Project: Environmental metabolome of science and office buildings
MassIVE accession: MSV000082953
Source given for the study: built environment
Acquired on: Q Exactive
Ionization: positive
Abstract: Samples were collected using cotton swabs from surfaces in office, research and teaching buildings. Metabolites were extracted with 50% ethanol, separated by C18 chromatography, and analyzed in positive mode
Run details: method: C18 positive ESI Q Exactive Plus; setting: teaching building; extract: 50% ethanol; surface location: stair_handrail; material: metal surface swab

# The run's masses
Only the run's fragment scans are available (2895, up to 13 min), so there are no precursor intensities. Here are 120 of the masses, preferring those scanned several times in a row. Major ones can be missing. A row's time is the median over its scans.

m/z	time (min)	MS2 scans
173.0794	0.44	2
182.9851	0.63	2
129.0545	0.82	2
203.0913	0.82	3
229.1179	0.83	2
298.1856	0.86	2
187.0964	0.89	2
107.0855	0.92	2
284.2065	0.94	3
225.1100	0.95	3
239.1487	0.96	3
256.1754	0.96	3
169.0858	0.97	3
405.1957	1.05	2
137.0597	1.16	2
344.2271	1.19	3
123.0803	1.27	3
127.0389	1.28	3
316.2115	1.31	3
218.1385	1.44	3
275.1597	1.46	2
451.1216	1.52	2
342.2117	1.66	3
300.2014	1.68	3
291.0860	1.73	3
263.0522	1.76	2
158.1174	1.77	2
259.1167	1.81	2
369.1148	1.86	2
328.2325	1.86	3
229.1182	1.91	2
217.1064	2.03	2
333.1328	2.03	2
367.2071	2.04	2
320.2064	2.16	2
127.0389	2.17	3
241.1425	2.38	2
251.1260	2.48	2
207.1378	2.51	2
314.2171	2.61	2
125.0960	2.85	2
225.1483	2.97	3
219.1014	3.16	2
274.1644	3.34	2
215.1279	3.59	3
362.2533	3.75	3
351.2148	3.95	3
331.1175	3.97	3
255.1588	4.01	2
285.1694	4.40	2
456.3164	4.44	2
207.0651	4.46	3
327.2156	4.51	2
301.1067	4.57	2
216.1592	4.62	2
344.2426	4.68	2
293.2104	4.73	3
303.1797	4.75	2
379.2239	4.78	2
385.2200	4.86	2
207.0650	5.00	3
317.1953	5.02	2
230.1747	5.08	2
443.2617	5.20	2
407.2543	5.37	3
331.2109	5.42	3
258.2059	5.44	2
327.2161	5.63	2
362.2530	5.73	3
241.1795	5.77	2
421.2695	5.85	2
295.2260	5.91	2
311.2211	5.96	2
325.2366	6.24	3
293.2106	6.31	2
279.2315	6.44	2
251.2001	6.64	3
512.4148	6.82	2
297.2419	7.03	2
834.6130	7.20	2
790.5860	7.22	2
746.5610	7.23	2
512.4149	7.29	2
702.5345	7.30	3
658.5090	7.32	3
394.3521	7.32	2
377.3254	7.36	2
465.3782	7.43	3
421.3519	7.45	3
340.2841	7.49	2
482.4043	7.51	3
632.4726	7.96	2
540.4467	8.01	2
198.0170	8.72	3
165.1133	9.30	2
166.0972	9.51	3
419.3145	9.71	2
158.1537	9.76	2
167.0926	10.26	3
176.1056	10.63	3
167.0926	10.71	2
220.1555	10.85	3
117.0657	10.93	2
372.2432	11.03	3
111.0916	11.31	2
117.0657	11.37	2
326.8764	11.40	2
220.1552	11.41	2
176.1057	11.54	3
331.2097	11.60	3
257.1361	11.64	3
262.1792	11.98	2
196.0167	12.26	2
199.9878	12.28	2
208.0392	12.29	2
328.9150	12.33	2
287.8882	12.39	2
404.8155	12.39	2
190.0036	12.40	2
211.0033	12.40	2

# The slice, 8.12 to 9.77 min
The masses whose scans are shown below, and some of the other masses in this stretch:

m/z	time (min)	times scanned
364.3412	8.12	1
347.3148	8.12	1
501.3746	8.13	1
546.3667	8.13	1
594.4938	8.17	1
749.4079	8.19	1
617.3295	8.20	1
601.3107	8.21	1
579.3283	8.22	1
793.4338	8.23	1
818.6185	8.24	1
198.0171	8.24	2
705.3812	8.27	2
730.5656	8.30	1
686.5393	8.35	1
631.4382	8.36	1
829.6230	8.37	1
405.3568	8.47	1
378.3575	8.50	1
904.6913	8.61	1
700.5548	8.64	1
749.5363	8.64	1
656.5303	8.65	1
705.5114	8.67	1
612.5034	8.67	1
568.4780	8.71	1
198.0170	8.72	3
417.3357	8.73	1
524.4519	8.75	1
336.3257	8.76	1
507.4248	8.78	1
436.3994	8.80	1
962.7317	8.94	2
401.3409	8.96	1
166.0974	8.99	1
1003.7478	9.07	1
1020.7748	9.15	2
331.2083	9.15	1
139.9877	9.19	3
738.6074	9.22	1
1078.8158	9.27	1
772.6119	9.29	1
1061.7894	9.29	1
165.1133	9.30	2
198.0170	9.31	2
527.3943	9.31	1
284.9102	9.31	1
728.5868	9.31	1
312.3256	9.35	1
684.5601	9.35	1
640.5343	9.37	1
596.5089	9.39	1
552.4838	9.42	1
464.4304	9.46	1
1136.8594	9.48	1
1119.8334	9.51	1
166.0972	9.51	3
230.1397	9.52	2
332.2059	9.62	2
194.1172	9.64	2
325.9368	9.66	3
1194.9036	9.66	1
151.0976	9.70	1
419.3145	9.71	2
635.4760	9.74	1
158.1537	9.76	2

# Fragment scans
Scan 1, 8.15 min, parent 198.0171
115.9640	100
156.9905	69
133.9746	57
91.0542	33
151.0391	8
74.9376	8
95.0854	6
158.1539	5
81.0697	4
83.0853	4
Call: No confident match or formula.

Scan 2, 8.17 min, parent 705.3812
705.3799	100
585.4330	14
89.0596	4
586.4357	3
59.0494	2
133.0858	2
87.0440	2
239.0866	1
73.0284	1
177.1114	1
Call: Low-mass fragments fit 133.0858 C6H13O3+, 89.0596 C4H9O2+, 87.0440 C4H7O2+, 73.0284 C3H5O2+, 59.0494 C3H7O+.

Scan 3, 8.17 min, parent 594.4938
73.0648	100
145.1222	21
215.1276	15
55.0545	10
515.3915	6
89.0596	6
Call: Best ion formula, uncertain: C32H68NO8+. Confidence 0.52.
Annotated peaks: 55.0545 = C4H7+; 73.0648 = C4H9O+; 145.1222 = C8H17O2+; 215.1276 = C11H19O4+
Structure candidates for C32H64O8 [M+NH4]+, most likely first: 1,6,11,16,21,26,31,36-octaoxacyclotetracontane, C1CCOCCCCOCCCCOCCCCOCCCCOCCCCOCCCCOCCCCOC1 (32%); other (68%)

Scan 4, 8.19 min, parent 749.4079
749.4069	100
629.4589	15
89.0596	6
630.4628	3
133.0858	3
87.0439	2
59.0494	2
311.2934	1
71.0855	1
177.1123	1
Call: Low-mass fragments fit 133.0858 C6H13O3+, 89.0596 C4H9O2+, 87.0439 C4H7O2+, 71.0855 C5H11+, 59.0494 C3H7O+.

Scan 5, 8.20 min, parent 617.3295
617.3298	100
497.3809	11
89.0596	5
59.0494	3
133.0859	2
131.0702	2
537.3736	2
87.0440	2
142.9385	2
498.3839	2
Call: Neutral losses: SO3 to 537.3736. Low-mass fragments fit 133.0859 C6H13O3+, 131.0702 C6H11O3+, 89.0596 C4H9O2+, 87.0440 C4H7O2+, 59.0494 C3H7O+.

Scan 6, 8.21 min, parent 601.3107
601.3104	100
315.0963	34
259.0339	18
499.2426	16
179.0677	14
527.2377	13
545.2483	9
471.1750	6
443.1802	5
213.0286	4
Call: C28H51NaO10P+; most likely C28H51O10P as [M+Na]+. No structure assigned. Confidence 0.84.
Annotated peaks: 179.0677 = C8H12NaO3+; 213.0286 = C7H11NaO4P+; 259.0339 = C8H13NaO6P+; 315.0963 = C12H21NaO6P+; 443.1802 = C19H33NaO8P+; 471.1750 = C20H33NaO9P+; 499.2426 = C23H41NaO8P+; 527.2377 = C24H41NaO9P+; 545.2483 = C24H43NaO10P+; 601.3104 = C28H51NaO10P+ precursor

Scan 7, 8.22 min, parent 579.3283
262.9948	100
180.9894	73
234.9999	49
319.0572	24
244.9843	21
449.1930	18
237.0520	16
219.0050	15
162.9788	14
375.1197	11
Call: Appears at about the same time as scan 6, and the two masses fit one molecule, C28H51O10P, as [M+Na]+ there and [M+H]+ here. So this ion is probably C28H52O10P+.
Annotated peaks: 162.9788 = C4H4O5P+; 180.9894 = C4H6O6P+; 219.0050 = C7H8O6P+; 234.9999 = C7H8O7P+; 237.0520 = C8H14O6P+; 244.9843 = C8H6O7P+; 262.9948 = C8H8O8P+; 449.1930 = C20H34O9P+

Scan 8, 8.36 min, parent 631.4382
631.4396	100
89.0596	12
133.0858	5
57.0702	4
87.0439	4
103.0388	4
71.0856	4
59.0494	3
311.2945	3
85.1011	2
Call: [M+Na]+ of C32H64O10; a weak lead is CCCCCCCCCCCCCCCC(=O)OCCOCCOCCOCCOCCOCCOCCOCCO or something close to it. Another ion of the same compound would help confirm this. Confidence 0.68.
Annotated peaks: 57.0702 = C4H9+; 59.0494 = C3H7O+; 71.0856 = C5H11+; 85.1011 = C6H13+; 87.0439 = C4H7O2+; 89.0596 = C4H9O2+; 103.0388 = C4H7O3+; 133.0858 = C6H13O3+; 311.2945 = C20H39O2+; 631.4396 = C32H64NaO10+ precursor

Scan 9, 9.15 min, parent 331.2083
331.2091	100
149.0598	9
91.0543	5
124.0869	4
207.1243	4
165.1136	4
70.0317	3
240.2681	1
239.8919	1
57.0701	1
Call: Best ion formula, uncertain: C13H27N6O4+. This spectrum alone may not be enough to confirm it. Confidence 0.56.
Annotated peaks: 57.0701 = C4H9+; 91.0543 = C7H7+; 124.0869 = C6H10N3+; 149.0598 = C9H9O2+; 165.1136 = C8H13N4+; 207.1243 = C10H15N4O+; 331.2091 = C13H27N6O4+ precursor

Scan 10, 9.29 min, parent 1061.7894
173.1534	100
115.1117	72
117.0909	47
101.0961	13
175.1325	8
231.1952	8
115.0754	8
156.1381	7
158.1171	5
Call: Low-mass fragments fit 173.1534 C10H21O2+, 156.1381 C9H18NO+, 117.0909 C6H13O2+, 115.1117 C7H15O+, 115.0754 C6H11O2+, 101.0961 C6H13O+.

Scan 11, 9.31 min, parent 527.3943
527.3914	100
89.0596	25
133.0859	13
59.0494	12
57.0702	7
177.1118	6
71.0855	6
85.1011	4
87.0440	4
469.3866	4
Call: Best ion formula, uncertain: C30H55O7+. Another ion of the same compound would help confirm this. Confidence 0.75.
Annotated peaks: 57.0702 = C4H9+; 59.0494 = C3H7O+; 71.0855 = C5H11+; 85.1011 = C6H13+; 87.0440 = C4H7O2+; 469.3866 = C28H53O5+; 527.3914 = C30H55O7+ precursor

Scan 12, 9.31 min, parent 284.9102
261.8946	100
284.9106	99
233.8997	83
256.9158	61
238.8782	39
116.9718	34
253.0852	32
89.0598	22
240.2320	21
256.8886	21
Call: Likely inorganic or metal-containing ion. Confidence 0.80.

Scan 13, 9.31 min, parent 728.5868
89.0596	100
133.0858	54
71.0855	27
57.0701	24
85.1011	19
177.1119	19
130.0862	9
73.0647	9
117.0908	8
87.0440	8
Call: [M+NH4]+ of C38H78O11; a weak lead is CCCCCCCCCCCCCCCCCCOCCOCCOCCOCCOCCOCCOCCOCCOCCOCCO or something close to it. Confidence 0.68. Likely class: Organooxygen compounds.
Annotated peaks: 57.0701 = C4H9+; 71.0855 = C5H11+; 73.0647 = C4H9O+; 85.1011 = C6H13+; 87.0440 = C4H7O2+; 117.0908 = C6H13O2+

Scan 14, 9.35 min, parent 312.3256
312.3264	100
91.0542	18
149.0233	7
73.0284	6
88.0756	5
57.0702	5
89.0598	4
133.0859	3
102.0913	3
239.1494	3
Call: Ion formula C20H42NO+; adduct and structure open.

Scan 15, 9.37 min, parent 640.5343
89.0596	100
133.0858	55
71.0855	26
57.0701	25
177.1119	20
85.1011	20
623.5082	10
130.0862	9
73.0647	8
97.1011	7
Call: [M+NH4]+ of C34H70O9; a weak lead is CCCCCCCCCCCCCCCCCCOCCOCCOCCOCCOCCOCCOCCOCCO or something close to it. Confidence 0.60. Likely class: Organooxygen compounds.
Annotated peaks: 57.0701 = C4H9+; 71.0855 = C5H11+; 73.0647 = C4H9O+; 85.1011 = C6H13+; 97.1011 = C7H13+; 623.5082 = C34H71O9+

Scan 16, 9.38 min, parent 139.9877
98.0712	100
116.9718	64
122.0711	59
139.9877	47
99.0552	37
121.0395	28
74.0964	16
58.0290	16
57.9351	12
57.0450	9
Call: Unknown.

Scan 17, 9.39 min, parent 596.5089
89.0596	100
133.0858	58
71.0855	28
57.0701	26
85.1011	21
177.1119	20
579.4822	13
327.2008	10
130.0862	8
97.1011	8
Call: [M+NH4]+ of C32H66O8; a weak lead is CCCCCCCCCCCCCCCCCCOCCOCCOCCOCCOCCOCCOCCO or something close to it. Confidence 0.51. Likely class: Organooxygen compounds.
Annotated peaks: 57.0701 = C4H9+; 71.0855 = C5H11+; 85.1011 = C6H13+; 97.1011 = C7H13+; 327.2008 = C14H31O8+; 579.4822 = C32H67O8+

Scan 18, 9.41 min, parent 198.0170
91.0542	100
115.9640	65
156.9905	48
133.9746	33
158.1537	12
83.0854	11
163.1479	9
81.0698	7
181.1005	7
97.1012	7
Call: Unassigned.

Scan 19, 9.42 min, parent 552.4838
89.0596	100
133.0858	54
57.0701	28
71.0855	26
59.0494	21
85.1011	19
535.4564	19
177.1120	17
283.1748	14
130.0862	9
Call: [M+NH4]+ of C30H62O7; a weak lead is CCCCCCCCCCCCCCCCCCOCCOCCOCCOCCOCCOCCO or something close to it. Confidence 0.66. Likely class: Organooxygen compounds.
Annotated peaks: 57.0701 = C4H9+; 59.0494 = C3H7O+; 71.0855 = C5H11+; 85.1011 = C6H13+; 283.1748 = C12H27O7+; 535.4564 = C30H63O7+

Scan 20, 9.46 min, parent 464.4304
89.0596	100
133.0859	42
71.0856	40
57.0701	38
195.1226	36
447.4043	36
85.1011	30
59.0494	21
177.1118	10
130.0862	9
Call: [M+NH4]+ of C26H54O5; a weak lead is 2-[2-[2-(2-octadecoxyethoxy)ethoxy]ethoxy]ethanol, CCCCCCCCCCCCCCCCCCOCCOCCOCCOCCO or something close to it. Confidence 0.52. Likely class: Organooxygen compounds.
Annotated peaks: 57.0701 = C4H9+; 59.0494 = C3H7O+; 71.0856 = C5H11+; 85.1011 = C6H13+; 195.1226 = C8H19O5+; 447.4043 = C26H55O5+
Structure candidates for C26H54O5 [M+NH4]+, most likely first: 2-[2-[2-(2-octadecoxyethoxy)ethoxy]ethoxy]ethanol, CCCCCCCCCCCCCCCCCCOCCOCCOCCOCCO (42%); other (58%)

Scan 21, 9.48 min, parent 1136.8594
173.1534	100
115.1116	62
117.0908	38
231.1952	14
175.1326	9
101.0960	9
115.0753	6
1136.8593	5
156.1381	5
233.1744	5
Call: Low-mass fragments fit 173.1534 C10H21O2+, 156.1381 C9H18NO+, 117.0908 C6H13O2+, 115.1116 C7H15O+, 115.0753 C6H11O2+, 101.0960 C6H13O+.

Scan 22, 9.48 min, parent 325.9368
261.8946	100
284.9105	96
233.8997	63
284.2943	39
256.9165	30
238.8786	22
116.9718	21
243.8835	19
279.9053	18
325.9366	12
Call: Likely inorganic or metal-containing ion. Confidence 0.80.

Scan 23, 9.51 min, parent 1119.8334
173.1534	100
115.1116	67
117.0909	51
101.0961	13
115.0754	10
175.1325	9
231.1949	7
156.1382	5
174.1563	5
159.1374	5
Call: Low-mass fragments fit 173.1534 C10H21O2+, 156.1382 C9H18NO+, 117.0909 C6H13O2+, 115.1116 C7H15O+, 115.0754 C6H11O2+, 101.0961 C6H13O+.

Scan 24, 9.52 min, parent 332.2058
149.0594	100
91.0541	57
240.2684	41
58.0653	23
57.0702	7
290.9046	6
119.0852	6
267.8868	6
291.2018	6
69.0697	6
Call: Best ion formula, uncertain: C16H30NO6+. This spectrum alone may not be enough to confirm it. Confidence 0.58.
Annotated peaks: 57.0702 = C4H9+; 58.0653 = C3H8N+; 69.0697 = C5H9+; 91.0541 = C7H7+; 119.0852 = C9H11+; 149.0594 = C9H9O2+

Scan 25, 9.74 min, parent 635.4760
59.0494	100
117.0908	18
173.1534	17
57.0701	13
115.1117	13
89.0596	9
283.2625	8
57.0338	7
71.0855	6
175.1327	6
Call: Low-mass fragments fit 173.1534 C10H21O2+, 117.0908 C6H13O2+, 115.1117 C7H15O+, 89.0596 C4H9O2+, 71.0855 C5H11+, 59.0494 C3H7O+, 57.0701 C4H9+, 57.0338 C3H5O+.

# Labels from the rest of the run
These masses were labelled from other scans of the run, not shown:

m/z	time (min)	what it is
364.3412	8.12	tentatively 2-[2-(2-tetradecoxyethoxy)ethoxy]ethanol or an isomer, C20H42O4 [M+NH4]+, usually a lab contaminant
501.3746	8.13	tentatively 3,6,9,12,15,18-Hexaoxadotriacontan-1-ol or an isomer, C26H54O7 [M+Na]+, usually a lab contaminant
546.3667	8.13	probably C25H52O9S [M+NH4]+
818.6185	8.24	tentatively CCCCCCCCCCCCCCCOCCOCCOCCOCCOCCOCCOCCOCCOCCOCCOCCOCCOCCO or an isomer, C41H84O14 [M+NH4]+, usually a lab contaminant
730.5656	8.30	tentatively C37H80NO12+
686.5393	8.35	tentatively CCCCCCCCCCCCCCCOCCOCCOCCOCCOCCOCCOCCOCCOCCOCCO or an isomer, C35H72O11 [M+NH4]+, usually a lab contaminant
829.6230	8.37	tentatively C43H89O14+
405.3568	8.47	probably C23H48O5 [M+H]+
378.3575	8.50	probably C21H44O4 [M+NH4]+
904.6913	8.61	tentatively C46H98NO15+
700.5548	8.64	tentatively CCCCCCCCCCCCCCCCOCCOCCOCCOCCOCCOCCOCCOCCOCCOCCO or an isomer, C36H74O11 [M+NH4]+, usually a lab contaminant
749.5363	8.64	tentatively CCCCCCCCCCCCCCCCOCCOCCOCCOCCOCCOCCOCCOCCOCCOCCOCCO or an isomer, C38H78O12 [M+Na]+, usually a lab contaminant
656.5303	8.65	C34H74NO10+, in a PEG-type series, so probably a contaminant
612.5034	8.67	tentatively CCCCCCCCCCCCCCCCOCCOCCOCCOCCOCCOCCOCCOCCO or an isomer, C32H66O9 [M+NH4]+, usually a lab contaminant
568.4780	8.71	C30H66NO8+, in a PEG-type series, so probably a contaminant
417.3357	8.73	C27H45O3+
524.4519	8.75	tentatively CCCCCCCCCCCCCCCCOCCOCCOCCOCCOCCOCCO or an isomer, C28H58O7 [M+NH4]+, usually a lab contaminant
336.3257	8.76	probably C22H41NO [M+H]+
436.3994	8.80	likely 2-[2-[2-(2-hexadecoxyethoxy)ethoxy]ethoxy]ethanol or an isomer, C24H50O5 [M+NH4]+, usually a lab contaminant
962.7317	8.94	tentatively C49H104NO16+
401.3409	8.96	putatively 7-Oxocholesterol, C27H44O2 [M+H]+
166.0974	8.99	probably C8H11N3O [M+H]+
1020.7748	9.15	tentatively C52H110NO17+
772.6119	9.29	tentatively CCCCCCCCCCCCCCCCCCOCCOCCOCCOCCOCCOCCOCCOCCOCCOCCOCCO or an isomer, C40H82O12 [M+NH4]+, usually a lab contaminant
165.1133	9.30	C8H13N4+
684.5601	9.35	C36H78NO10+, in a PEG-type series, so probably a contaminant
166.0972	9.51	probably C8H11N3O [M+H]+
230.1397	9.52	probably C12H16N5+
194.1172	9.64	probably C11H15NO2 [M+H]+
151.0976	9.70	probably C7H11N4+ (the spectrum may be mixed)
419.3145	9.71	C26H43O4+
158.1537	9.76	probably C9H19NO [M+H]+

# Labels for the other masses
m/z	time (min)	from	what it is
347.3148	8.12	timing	probably [M+H]+ of the molecule that gives 364.3412 (tentatively 2-[2-(2-tetradecoxyethoxy)ethoxy]ethanol or an isomer), usually a lab contaminant
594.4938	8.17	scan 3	tentatively C32H68NO8+
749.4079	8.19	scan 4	no label
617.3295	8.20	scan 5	no label
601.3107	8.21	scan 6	probably C28H51O10P [M+Na]+
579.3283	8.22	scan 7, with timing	probably [M+H]+ of the molecule that gives 601.3107 (C28H51O10P)
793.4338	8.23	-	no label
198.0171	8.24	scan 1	no label
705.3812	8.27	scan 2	no label
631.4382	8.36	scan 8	tentatively CCCCCCCCCCCCCCCC(=O)OCCOCCOCCOCCOCCOCCOCCOCCO or an isomer, C32H64O10 [M+Na]+, usually a lab contaminant
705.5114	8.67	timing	probably [M+Na]+ of the molecule that gives 700.5548 (C36H74O11), usually a lab contaminant
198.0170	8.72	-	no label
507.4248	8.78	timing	probably [M+H]+ of the molecule that gives 524.4519 (tentatively CCCCCCCCCCCCCCCCOCCOCCOCCOCCOCCOCCO or an isomer), usually a lab contaminant
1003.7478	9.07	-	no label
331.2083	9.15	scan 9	tentatively C13H27N6O4+
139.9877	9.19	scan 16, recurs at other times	no label (perhaps background, or a peak's tail)
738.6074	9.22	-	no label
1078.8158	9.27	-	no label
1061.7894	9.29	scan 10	no label
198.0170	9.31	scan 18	no label
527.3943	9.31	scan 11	tentatively C30H55O7+
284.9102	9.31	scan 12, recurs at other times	probably an inorganic or metal-containing ion (perhaps background, or a peak's tail)
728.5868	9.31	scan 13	tentatively CCCCCCCCCCCCCCCCCCOCCOCCOCCOCCOCCOCCOCCOCCOCCOCCO or an isomer, C38H78O11 [M+NH4]+, usually a lab contaminant
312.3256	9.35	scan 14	probably C20H42NO+
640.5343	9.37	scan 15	tentatively CCCCCCCCCCCCCCCCCCOCCOCCOCCOCCOCCOCCOCCOCCO or an isomer, C34H70O9 [M+NH4]+, usually a lab contaminant
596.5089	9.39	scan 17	tentatively CCCCCCCCCCCCCCCCCCOCCOCCOCCOCCOCCOCCOCCO or an isomer, C32H66O8 [M+NH4]+, usually a lab contaminant
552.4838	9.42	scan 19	tentatively CCCCCCCCCCCCCCCCCCOCCOCCOCCOCCOCCOCCO or an isomer, C30H62O7 [M+NH4]+, usually a lab contaminant
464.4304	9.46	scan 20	tentatively 2-[2-[2-(2-octadecoxyethoxy)ethoxy]ethoxy]ethanol or an isomer, C26H54O5 [M+NH4]+, usually a lab contaminant
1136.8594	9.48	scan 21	no label
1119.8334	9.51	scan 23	no label
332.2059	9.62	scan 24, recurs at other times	tentatively C16H30NO6+ (perhaps background, or a peak's tail)
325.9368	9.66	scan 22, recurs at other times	probably an inorganic or metal-containing ion (perhaps background, or a peak's tail)
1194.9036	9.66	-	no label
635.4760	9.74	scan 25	no label

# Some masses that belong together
- At 8.12 min, 2 masses probably come from one molecule, tentatively 2-[2-(2-tetradecoxyethoxy)ethoxy]ethanol or an isomer (C20H42O4), usually a lab contaminant: 364.3412 [M+NH4]+ and 347.3148 [M+H]+.
- At 8.21 min, 2 masses probably come from one molecule, C28H51O10P: 601.3107 [M+Na]+ and 579.3283 [M+H]+.
- At 8.64 min, 2 masses probably come from one molecule, tentatively CCCCCCCCCCCCCCCCOCCOCCOCCOCCOCCOCCOCCOCCOCCOCCO or an isomer (C36H74O11), usually a lab contaminant: 700.5548 [M+NH4]+ and 705.5114 [M+Na]+.
- At 8.75 min, 2 masses probably come from one molecule, tentatively CCCCCCCCCCCCCCCCOCCOCCOCCOCCOCCOCCO or an isomer (C28H58O7), usually a lab contaminant: 524.4519 [M+NH4]+ and 507.4248 [M+H]+.